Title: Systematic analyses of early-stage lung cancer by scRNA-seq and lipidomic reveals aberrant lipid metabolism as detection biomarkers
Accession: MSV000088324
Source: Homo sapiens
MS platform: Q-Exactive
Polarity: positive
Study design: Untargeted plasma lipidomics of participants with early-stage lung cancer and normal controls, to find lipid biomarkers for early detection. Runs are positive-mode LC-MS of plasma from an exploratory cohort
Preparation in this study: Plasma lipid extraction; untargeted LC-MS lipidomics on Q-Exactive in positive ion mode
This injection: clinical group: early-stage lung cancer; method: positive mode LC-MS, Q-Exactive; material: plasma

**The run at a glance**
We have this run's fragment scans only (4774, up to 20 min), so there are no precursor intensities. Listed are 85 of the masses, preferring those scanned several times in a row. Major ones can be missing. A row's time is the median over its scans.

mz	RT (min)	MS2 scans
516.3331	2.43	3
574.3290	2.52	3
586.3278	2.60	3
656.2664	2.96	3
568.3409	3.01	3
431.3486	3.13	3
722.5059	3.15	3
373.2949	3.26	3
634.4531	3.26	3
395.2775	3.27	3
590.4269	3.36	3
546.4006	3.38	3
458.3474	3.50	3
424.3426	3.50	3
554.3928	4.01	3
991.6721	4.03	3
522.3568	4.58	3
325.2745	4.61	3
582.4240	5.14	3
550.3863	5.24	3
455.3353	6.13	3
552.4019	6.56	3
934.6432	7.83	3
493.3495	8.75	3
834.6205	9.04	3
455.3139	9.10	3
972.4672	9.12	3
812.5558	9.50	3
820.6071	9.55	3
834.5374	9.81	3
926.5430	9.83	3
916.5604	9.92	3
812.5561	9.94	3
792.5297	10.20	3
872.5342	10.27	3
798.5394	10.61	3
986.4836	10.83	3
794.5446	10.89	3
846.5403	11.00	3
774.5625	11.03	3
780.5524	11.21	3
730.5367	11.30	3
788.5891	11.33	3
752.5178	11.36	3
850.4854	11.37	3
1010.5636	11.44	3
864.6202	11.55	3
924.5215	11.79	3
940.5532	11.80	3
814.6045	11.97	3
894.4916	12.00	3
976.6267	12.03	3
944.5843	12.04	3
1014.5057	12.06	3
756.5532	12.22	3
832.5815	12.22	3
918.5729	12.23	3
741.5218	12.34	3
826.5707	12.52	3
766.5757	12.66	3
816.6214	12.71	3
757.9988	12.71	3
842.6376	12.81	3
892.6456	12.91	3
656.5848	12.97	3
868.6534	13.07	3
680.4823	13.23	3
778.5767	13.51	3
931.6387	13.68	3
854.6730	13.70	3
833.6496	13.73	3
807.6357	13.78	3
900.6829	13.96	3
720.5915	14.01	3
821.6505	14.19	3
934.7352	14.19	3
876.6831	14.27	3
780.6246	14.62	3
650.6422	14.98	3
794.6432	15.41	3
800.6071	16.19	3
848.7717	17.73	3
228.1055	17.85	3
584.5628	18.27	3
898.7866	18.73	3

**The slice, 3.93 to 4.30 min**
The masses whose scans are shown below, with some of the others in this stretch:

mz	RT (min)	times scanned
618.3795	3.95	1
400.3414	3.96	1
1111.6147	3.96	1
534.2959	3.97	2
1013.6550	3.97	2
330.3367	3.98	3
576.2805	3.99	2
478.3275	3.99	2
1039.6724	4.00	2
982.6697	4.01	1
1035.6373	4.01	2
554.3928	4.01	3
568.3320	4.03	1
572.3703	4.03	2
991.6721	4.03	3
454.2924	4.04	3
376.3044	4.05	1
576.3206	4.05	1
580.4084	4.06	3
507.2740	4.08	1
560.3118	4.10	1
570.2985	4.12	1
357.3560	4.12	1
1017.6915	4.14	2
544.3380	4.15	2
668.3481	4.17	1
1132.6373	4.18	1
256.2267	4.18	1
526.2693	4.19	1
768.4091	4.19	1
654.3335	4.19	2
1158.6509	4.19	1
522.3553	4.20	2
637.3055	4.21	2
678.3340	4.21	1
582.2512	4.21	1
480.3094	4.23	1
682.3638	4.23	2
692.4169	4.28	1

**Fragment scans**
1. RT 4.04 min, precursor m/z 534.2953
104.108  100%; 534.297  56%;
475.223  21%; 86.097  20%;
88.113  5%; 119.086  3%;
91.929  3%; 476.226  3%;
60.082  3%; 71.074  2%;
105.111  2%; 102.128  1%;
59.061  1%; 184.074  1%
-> Likely the lipid LPC 16:0 (C24H50NO7P, [M+K]+).
Annotated peaks:
  534.297 C24H50KNO7P+ (precursor)
  475.223 C21H41KO7P+
  104.108 C5H14NO+
  88.113 C5H14N+
  86.097 C5H12N+

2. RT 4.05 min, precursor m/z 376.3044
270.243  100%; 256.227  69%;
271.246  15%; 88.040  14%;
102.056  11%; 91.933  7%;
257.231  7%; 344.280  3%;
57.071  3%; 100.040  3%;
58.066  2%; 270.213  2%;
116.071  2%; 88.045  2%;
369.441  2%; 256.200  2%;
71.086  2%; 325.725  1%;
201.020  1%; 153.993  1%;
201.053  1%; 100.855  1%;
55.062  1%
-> Ion C20H42NO5+, likely [M+H]+ of C20H41NO5; structure open. Class: Carboxylic acids and derivatives.
Annotated peaks:
  270.243 C16H32NO2+
  256.227 C15H30NO2+
  102.056 C4H8NO2+
  88.040 C3H6NO2+

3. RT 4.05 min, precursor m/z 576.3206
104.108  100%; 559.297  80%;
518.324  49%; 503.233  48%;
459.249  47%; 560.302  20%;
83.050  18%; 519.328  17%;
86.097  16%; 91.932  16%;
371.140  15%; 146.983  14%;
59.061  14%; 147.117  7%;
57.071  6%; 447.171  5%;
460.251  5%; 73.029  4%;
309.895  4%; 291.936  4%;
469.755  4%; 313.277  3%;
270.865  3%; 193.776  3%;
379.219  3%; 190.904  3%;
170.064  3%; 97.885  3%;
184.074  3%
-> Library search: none. No formula scored well. Mass differences fit NH3 to 559.297. Small ions: 104.108 C5H14NO+, 86.097 C5H12N+, 59.061 C2H7N2+, 57.071 C4H9+.

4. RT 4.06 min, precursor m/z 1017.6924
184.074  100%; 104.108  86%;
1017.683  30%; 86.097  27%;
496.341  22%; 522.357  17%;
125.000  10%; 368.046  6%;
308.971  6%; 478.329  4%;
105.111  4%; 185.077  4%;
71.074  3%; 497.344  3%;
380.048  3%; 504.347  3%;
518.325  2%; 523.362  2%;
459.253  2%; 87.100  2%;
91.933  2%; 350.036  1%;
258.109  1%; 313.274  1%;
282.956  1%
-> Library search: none. No formula scored well. Small ions: 104.108 C5H14NO+, 86.097 C5H12N+.

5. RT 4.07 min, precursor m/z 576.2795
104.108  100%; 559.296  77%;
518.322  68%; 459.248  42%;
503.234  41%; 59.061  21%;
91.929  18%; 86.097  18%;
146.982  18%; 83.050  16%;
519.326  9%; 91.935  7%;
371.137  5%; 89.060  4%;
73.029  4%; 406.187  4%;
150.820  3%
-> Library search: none. No formula scored well. Small ions: 104.108 C5H14NO+, 86.097 C5H12N+, 59.061 C2H7N2+.

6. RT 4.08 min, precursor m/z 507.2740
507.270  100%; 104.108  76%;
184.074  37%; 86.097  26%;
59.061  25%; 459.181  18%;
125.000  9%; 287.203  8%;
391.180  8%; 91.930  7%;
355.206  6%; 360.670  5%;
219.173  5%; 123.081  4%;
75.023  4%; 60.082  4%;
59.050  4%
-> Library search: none. No formula scored well. Small ions: 104.108 C5H14NO+, 86.097 C5H12N+, 60.082 C3H10N+, 59.061 C2H7N2+, 59.050 C3H7O+.

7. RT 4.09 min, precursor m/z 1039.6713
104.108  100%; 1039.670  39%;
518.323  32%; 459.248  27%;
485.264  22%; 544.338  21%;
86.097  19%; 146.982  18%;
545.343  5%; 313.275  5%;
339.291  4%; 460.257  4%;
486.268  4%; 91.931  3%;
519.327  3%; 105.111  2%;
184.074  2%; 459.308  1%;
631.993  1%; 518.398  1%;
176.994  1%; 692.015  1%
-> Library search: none. No formula scored well. Small ions: 104.108 C5H14NO+, 86.097 C5H12N+.

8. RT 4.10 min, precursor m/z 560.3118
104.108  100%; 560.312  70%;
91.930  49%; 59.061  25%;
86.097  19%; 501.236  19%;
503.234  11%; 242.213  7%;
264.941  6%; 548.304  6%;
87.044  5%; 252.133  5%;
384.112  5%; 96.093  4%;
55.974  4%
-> Tentatively the lipid LPC 18:1 (C26H52NO7P, [M+K]+). A better scan would help confirm this.
Annotated peaks:
  560.312 C26H52KNO7P+ (precursor)
  242.213 C14H28NO2+
  104.108 C5H14NO+
  87.044 C4H7O2+
  86.097 C5H12N+

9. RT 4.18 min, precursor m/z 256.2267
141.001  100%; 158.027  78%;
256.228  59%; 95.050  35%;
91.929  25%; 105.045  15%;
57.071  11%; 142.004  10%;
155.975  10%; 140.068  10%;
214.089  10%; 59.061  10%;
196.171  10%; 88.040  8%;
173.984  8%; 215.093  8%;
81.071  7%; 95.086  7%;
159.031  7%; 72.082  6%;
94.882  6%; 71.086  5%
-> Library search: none. No formula scored well. Small ions: 95.086 C7H11+, 88.040 C3H6NO2+, 81.071 C6H9+, 72.082 C4H10N+, 71.086 C5H11+, 57.071 C4H9+.

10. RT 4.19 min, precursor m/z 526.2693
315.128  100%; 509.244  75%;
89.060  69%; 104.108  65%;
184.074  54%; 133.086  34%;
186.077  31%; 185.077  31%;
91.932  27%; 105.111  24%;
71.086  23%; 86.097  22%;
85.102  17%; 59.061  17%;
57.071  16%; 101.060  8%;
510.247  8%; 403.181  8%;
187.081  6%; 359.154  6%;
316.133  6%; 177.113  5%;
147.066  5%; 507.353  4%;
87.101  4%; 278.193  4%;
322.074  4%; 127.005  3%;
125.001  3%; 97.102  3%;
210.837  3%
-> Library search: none. Ranked ion formulas (unconfirmed): C24H40N5O6S+ 0.09. Mass differences fit NH3 to 509.244. Small ions: 104.108 C5H14NO+, 89.060 C4H9O2+, 86.097 C5H12N+, 85.102 C6H13+, 71.086 C5H11+, 59.061 C2H7N2+, 57.071 C4H9+.

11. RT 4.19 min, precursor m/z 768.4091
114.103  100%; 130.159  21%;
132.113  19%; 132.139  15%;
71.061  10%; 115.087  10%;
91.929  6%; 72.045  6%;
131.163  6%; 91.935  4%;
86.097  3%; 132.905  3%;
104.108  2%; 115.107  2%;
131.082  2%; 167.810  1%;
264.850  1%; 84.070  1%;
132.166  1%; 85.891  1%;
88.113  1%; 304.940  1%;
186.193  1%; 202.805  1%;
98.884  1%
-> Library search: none. No formula scored well. Small ions: 132.139 C7H18NO+, 132.113 C5H14N3O+, 130.159 C8H20N+, 115.087 C5H11N2O+, 72.045 C3H6NO+, 71.061 C3H7N2+.

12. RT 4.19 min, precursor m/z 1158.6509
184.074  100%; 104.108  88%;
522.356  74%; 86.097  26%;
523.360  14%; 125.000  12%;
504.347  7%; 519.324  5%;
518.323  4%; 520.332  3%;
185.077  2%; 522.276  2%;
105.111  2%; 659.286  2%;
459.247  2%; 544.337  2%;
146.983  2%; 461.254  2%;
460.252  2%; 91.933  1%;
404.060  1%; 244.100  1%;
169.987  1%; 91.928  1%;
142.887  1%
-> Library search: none. No formula scored well. Small ions: 104.108 C5H14NO+, 86.097 C5H12N+.

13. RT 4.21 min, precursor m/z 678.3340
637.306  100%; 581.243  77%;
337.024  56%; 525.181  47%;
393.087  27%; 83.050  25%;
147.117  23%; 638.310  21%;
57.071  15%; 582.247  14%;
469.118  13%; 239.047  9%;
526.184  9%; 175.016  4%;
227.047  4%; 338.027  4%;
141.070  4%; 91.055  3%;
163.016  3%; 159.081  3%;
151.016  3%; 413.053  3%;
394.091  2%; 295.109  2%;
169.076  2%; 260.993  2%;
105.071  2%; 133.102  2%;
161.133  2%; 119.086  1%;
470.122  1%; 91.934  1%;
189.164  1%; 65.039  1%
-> Tentative composition C35H54NO8P2+. Another ion of the same compound would help confirm this.
Annotated peaks:
  637.306 C33H51O8P2+
  581.243 C29H43O8P2+
  525.181 C25H35O8P2+
  469.118 C21H27O8P2+
  393.087 C15H23O8P2+
  147.117 C11H15+
  83.050 C5H7O+
  57.071 C4H9+

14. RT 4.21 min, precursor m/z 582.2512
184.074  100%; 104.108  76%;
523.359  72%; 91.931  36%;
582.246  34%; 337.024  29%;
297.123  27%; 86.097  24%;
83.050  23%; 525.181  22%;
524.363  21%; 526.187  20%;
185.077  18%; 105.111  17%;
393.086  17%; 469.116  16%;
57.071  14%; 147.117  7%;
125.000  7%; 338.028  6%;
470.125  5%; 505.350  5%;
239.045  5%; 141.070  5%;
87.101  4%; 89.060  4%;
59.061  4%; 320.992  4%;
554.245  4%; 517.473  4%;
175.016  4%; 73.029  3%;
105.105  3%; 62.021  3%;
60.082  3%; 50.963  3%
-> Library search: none. No formula scored well. Small ions: 104.108 C5H14NO+, 86.097 C5H12N+, 57.071 C4H9+.

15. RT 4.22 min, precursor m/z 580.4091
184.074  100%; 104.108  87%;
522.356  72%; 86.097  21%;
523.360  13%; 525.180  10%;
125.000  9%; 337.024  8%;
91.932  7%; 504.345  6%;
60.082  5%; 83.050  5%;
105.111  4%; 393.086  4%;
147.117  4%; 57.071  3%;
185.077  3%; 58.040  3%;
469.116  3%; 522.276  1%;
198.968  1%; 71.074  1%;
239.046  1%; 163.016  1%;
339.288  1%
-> Tentative composition C28H59N3O7P+.
Annotated peaks:
  522.356 C26H53NO7P+
  504.345 C26H51NO6P+
  125.000 C2H6O4P+
  104.108 C5H14NO+
  86.097 C5H12N+
  83.050 C5H7O+
  60.082 C3H10N+

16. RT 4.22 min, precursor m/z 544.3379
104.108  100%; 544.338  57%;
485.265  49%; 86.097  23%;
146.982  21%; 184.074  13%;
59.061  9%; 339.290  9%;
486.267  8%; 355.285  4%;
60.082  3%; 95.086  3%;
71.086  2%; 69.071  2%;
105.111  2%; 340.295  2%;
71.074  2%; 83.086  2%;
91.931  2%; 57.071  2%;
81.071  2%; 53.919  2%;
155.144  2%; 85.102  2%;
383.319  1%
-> Appears at about the same time as scan 8, and the two masses fit one molecule, C26H52NO7P, as [M+K]+ there and [M+Na]+ here. LPC 18:1, C26H52NO7P, [M+Na]+ (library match). Belongs to lysophosphatidylcholine.
Annotated peaks:
  544.338 C26H52NNaO7P+ (precursor)
  485.265 C23H43NaO7P+
  146.982 C2H5NaO4P+
  104.108 C5H14NO+
  95.086 C7H11+
  86.097 C5H12N+
  83.086 C6H11+
  81.071 C6H9+

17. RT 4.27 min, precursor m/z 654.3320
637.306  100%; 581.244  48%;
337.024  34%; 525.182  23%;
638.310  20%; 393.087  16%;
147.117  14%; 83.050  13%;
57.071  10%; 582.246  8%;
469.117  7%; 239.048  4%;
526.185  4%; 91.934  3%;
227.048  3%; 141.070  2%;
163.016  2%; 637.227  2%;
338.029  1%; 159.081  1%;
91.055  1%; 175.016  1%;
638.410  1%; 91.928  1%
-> [M+NH4]+ of C33H50O8P2; best candidate, uncertain: CC(C)(C)c1ccc(OP2(=O)OCC3(CO2)COP(=O)(Oc2ccc(C(C)(C)C)cc2C(C)(C)C)OC3)c(C(C)(C)C)c1. Class: Organic phosphoric acids and derivatives.
Candidates for C33H50O8P2 [M+NH4]+, with the chance of each:
  0.64 CC(C)(C)c1ccc(OP2(=O)OCC3(CO2)COP(=O)(Oc2ccc(C(C)(C)C)cc2C(C)(C)C)OC3)c(C(C)(C)C)c1
  0.36 something else
Annotated peaks:
  637.306 C33H51O8P2+
  581.244 C29H43O8P2+
  525.182 C25H35O8P2+
  469.117 C21H27O8P2+
  393.087 C15H23O8P2+
  147.117 C11H15+
  83.050 C5H7O+
  57.071 C4H9+

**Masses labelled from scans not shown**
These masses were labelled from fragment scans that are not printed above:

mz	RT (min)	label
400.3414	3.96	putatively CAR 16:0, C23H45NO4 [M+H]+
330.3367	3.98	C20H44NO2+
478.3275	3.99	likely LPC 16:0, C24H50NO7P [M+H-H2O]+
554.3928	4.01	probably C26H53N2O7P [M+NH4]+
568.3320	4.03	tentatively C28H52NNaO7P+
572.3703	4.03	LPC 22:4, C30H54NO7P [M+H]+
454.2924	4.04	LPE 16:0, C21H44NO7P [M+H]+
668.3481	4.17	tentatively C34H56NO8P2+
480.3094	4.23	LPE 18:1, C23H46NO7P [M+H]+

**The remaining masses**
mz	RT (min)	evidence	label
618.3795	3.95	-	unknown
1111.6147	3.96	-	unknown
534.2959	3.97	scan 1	likely LPC 16:0, C24H50NO7P [M+K]+
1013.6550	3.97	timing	probably [2M+Na]+ of the molecule that gives 534.2959 (likely LPC 16:0)
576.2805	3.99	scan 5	unknown
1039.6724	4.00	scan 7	unknown
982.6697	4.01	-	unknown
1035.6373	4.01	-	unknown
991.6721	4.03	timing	probably [2M+H]+ of the molecule that gives 534.2959 (likely LPC 16:0)
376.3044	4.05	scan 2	probably C20H41NO5 [M+H]+
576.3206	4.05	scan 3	unknown
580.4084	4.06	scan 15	tentatively C28H59N3O7P+
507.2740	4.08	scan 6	unknown
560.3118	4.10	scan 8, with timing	probably [M+K]+ of the molecule that gives 544.3380 (putatively LPC 18:1)
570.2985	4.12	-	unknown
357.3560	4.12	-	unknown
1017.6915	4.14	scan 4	unknown
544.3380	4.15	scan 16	putatively LPC 18:1, C26H52NO7P [M+Na]+
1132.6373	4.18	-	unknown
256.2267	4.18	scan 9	unknown
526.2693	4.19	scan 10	unknown
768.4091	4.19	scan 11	unknown
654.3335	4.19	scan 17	tentatively CC(C)(C)c1ccc(OP2(=O)OCC3(CO2)COP(=O)(Oc2ccc(C(C)(C)C)cc2C(C)(C)C)OC3)c(C(C)(C)C)c1, C33H50O8P2 [M+NH4]+, usually a lab contaminant
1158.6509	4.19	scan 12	unknown
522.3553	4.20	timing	probably [M+H]+ of the molecule that gives 544.3380 (putatively LPC 18:1)
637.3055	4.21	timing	probably [M+H]+ of the molecule that gives 654.3335 (C33H50O8P2), usually a lab contaminant
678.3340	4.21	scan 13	tentatively C35H54NO8P2+
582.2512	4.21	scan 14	unknown
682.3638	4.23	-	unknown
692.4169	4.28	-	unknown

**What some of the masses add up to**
- At 3.97 min, 3 masses probably come from one molecule, likely LPC 16:0 (C24H50NO7P): 534.2959 [M+K]+, 991.6721 [2M+H]+ and 1013.6550 [2M+Na]+.
- At 4.15 min, 3 masses probably come from one molecule, putatively LPC 18:1 (C26H52NO7P): 544.3380 [M+Na]+, 522.3553 [M+H]+ and 560.3118 [M+K]+.
- At 4.19 min, 2 masses probably come from one molecule, tentatively CC(C)(C)c1ccc(OP2(=O)OCC3(CO2)COP(=O)(Oc2ccc(C(C)(C)C)cc2C(C)(C)C)OC3)c(C(C)(C)C)c1 (C33H50O8P2), usually a lab contaminant: 654.3335 [M+NH4]+ and 637.3055 [M+H]+.